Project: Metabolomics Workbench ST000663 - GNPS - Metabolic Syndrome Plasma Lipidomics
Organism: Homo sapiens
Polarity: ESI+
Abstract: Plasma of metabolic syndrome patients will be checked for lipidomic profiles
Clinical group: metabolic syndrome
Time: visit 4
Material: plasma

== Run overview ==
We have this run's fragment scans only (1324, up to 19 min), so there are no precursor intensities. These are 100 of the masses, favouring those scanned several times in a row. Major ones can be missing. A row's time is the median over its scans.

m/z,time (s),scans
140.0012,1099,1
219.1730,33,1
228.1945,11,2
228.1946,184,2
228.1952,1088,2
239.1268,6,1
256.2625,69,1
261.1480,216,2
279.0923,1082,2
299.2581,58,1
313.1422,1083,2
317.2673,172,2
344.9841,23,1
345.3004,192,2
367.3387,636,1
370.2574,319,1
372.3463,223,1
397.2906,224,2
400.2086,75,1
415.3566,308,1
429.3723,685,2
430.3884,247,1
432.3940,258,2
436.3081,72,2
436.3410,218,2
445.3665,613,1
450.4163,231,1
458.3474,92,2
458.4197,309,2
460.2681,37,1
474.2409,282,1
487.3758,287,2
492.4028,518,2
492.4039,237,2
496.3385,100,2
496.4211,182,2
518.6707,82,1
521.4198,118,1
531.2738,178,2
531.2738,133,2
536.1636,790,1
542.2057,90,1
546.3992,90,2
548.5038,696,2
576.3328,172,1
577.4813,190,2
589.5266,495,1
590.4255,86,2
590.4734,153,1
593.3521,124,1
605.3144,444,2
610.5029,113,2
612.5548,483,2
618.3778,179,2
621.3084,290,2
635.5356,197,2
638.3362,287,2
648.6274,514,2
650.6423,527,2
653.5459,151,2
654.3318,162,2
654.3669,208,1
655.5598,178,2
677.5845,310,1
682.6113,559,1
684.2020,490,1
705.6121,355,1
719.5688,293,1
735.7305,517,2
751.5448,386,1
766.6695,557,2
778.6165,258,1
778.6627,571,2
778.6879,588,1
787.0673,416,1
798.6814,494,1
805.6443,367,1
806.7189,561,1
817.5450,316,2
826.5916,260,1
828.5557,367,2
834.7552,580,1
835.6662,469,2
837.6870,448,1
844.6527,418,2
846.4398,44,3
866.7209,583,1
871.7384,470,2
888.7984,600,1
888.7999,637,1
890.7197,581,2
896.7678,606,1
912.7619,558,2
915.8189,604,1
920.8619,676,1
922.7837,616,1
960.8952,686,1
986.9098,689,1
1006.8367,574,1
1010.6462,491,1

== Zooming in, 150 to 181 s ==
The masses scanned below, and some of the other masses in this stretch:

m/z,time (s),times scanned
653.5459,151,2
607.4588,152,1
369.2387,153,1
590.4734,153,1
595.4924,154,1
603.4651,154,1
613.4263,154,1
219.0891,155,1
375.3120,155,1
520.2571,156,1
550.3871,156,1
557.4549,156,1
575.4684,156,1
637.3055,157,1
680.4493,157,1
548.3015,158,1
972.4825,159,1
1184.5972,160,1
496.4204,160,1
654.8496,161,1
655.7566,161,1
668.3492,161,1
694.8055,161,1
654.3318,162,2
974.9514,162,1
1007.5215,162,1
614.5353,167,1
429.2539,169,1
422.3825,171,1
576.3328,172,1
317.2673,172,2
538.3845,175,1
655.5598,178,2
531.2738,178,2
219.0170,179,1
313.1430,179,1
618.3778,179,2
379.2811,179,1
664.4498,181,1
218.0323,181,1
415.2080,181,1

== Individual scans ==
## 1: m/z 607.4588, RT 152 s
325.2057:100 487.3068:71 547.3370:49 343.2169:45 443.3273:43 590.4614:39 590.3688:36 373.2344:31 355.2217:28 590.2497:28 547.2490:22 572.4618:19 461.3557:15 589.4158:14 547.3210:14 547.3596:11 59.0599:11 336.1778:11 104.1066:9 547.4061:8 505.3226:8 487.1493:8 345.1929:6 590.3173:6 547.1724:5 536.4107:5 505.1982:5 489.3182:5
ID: Low-mass fragments fit 104.1066 C5H14NO+, 59.0599 C2H7N2+.

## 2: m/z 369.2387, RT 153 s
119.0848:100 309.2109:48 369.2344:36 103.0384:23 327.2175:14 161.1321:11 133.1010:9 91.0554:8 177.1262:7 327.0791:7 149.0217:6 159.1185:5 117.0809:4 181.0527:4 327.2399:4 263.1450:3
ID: Low-mass fragments fit 161.1321 C12H17+, 133.1010 C10H13+, 103.0384 C4H7O3+, 91.0554 C7H7+.

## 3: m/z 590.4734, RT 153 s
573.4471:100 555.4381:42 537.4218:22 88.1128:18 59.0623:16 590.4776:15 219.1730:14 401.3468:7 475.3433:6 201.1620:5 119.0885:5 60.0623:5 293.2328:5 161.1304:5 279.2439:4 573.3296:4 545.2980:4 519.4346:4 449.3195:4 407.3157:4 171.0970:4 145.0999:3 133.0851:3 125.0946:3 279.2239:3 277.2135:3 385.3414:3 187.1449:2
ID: Best ion formula, uncertain: C36H64NO5+. A better scan would help confirm this.

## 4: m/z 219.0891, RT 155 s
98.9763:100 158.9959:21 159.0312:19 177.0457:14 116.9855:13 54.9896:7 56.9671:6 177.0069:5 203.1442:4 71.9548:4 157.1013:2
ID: Reads as metal adduct ion.

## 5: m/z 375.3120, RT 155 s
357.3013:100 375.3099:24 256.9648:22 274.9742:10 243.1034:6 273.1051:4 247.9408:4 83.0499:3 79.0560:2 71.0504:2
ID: C21H43O5+; most likely C21H42O5 as [M+H]+. No structure assigned. A better scan would help confirm this.
Assigned peaks:
  357.3013 C21H41O4+ (loss of H2O)
  375.3099 C21H43O5+ (precursor)
Ranked candidates for C21H42O5 [M+H]+:
  [3-hydroxy-2,2-bis(hydroxymethyl)propyl] hexadecanoate, CCCCCCCCCCCCCCCC(=O)OCC(CO)(CO)CO: 0.16
  something else: 0.84

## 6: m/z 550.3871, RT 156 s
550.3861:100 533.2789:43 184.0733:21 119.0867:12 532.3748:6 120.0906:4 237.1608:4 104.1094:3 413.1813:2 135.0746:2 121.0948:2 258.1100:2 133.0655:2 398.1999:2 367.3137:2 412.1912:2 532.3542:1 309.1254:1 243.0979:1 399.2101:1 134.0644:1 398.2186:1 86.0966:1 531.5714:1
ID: Composition C28H57NO7P+; not identified further.

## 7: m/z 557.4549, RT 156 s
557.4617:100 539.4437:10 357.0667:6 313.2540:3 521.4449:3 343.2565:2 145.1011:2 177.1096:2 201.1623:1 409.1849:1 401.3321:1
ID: Losses from the precursor: H2O to 539.4437. Low-mass fragments fit 145.1011 C11H13+.

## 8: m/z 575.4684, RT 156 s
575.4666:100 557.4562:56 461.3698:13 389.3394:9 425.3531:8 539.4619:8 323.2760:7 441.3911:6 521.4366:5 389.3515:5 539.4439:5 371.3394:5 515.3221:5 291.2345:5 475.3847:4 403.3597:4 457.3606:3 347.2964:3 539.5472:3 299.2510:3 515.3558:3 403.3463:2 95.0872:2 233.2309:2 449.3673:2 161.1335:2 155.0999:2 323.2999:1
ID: Best ion formula, uncertain: C36H63O5+. A better scan would help confirm this.
Assigned peaks:
  347.2964 C23H39O2+
  389.3394 C26H45O2+
  403.3597 C27H47O2+
  441.3911 C27H53O4+
  521.4366 C36H57O2+ (loss of 3 H2O)
  539.4439 C36H59O3+ (loss of 2 H2O)
  557.4562 C36H61O4+ (loss of H2O)
  575.4666 C36H63O5+ (precursor)

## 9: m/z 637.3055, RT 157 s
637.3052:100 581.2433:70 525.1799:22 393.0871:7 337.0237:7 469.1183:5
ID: Best ion formula, uncertain: C33H51O8P2+. This ion alone may not settle the call.
Assigned peaks:
  337.0237 C11H15O8P2+
  393.0871 C15H23O8P2+
  469.1183 C21H27O8P2+
  525.1799 C25H35O8P2+
  581.2433 C29H43O8P2+ (loss of C4H8)
  637.3052 C33H51O8P2+ (precursor)

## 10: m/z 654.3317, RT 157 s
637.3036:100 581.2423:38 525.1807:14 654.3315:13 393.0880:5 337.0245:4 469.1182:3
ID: Tentatively CC(C)(C)c1ccc(OP2(=O)OCC3(CO2)COP(=O)(Oc2ccc(C(C)(C)C)cc2C(C)(C)C)OC3)c(C(C)(C)C)c1 (C33H50O8P2, [M+NH4]+).
Assigned peaks:
  393.0880 C15H23O8P2+
  525.1807 C25H35O8P2+
  581.2423 C29H43O8P2+ (loss of C4H11N)
  637.3036 C33H51O8P2+ (loss of NH3)
  654.3315 C33H54NO8P2+ (precursor)
Ranked candidates for C33H50O8P2 [M+NH4]+:
  CC(C)(C)c1ccc(OP2(=O)OCC3(CO2)COP(=O)(Oc2ccc(C(C)(C)C)cc2C(C)(C)C)OC3)c(C(C)(C)C)c1: 0.63
  something else: 0.37

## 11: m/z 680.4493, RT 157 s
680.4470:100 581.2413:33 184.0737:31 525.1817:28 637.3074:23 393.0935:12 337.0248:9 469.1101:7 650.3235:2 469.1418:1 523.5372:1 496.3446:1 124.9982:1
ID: Best ion formula, uncertain: C34H67NO10P+.

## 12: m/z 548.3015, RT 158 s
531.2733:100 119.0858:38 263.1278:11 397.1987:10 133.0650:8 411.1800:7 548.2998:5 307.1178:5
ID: C33H42NO6+; most likely C33H38O6 as [M+NH4]+. No structure assigned.
Assigned peaks:
  119.0858 C9H11+
  133.0650 C9H9O+
  263.1278 C15H19O4+
  307.1178 C16H19O6+
  397.1987 C24H29O5+
  411.1800 C24H27O6+
  531.2733 C33H39O6+ (loss of NH3)
  548.2998 C33H42NO6+ (precursor)

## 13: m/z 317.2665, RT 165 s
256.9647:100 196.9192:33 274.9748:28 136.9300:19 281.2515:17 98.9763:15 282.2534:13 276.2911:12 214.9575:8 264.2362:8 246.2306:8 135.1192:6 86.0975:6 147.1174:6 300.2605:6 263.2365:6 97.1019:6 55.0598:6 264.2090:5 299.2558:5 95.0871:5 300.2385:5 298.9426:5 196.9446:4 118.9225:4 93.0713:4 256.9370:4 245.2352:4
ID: Best ion formula, uncertain: C18H37O4+. A better scan would help confirm this. Some main peaks are unassigned, so the spectrum may be mixed.

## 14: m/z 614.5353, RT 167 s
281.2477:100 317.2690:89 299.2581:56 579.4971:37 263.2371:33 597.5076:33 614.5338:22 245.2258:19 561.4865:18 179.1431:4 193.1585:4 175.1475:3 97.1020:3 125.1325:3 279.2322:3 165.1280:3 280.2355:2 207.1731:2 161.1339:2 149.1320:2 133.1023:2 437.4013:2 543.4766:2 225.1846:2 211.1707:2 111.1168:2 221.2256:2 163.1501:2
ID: Composition C36H72NO6+; not identified further.
Assigned peaks:
  245.2258 C18H29+
  263.2371 C18H31O+
  281.2477 C18H33O2+
  299.2581 C18H35O3+
  317.2690 C18H37O4+
  561.4865 C36H65O4+ (loss of 2 H2O + NH3)
  579.4971 C36H67O5+ (loss of H2O + NH3)
  597.5076 C36H69O6+ (loss of NH3)
  614.5338 C36H72NO6+ (precursor)

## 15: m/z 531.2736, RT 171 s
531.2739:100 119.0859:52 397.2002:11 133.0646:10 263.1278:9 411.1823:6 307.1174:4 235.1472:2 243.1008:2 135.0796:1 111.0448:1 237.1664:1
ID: Best ion formula, uncertain: C33H39O6+. This ion alone may not settle the call.
Assigned peaks:
  119.0859 C9H11+
  133.0646 C9H9O+
  235.1472 C18H19+
  263.1278 C15H19O4+
  307.1174 C16H19O6+
  397.2002 C24H29O5+
  411.1823 C24H27O6+
  531.2739 C33H39O6+ (precursor)

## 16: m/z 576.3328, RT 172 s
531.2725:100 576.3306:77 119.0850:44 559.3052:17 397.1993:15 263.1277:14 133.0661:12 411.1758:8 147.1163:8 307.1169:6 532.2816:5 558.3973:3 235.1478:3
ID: Losses from the precursor: NH3 to 559.3052. Low-mass fragments fit 147.1163 C11H15+, 119.0850 C9H11+.

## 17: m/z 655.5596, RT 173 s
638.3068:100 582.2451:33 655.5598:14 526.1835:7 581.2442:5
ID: Best ion formula, uncertain: C38H75N2O6+. This ion alone may not settle the call. Some main peaks are unassigned, so the spectrum may be mixed.

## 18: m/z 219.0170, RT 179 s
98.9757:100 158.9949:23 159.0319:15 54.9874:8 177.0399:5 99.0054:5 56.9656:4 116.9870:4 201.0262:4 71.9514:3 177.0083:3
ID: Reads as metal adduct ion.

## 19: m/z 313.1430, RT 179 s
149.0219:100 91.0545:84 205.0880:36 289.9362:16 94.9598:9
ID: Composition C19H21O4+; not identified further. A better scan would help confirm this.

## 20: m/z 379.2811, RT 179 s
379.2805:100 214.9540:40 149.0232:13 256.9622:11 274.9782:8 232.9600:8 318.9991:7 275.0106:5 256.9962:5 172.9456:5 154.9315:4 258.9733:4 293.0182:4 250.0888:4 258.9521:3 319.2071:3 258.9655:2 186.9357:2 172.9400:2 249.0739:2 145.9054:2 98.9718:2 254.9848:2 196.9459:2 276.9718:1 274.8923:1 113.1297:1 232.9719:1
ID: Composition C21H40NaO4+; not identified further. This ion alone may not settle the call.

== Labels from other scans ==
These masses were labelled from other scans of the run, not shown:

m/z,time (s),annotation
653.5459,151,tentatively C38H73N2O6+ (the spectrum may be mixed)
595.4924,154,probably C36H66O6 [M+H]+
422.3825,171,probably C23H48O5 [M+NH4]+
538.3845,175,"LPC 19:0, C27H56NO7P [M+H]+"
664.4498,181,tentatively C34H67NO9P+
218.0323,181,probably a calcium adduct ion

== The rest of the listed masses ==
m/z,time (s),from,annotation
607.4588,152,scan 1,unknown
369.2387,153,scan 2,unknown
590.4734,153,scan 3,tentatively C36H64NO5+
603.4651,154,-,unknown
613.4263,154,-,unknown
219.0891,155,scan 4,probably a metal adduct ion
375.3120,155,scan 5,probably C21H42O5 [M+H]+
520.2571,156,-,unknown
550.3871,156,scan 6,probably C28H57NO7P+
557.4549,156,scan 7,unknown
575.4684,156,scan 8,tentatively C36H63O5+
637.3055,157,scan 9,tentatively C33H51O8P2+
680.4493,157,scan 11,tentatively C34H67NO10P+
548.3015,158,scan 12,probably C33H38O6 [M+NH4]+
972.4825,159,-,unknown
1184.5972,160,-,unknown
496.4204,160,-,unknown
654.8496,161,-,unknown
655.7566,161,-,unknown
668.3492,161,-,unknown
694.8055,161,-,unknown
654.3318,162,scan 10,"tentatively CC(C)(C)c1ccc(OP2(=O)OCC3(CO2)COP(=O)(Oc2ccc(C(C)(C)C)cc2C(C)(C)C)OC3)c(C(C)(C)C)c1, C33H50O8P2 [M+NH4]+, usually a lab contaminant"
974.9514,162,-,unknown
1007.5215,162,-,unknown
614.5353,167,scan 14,C36H72NO6+
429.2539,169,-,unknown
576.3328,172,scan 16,unknown
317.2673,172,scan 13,tentatively C18H37O4+ (the spectrum may be mixed)
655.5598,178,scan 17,tentatively C38H75N2O6+ (the spectrum may be mixed)
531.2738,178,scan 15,tentatively C33H39O6+
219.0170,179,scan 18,probably a metal adduct ion
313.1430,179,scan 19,probably C19H21O4+
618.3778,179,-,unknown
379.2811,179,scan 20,probably C21H40NaO4+
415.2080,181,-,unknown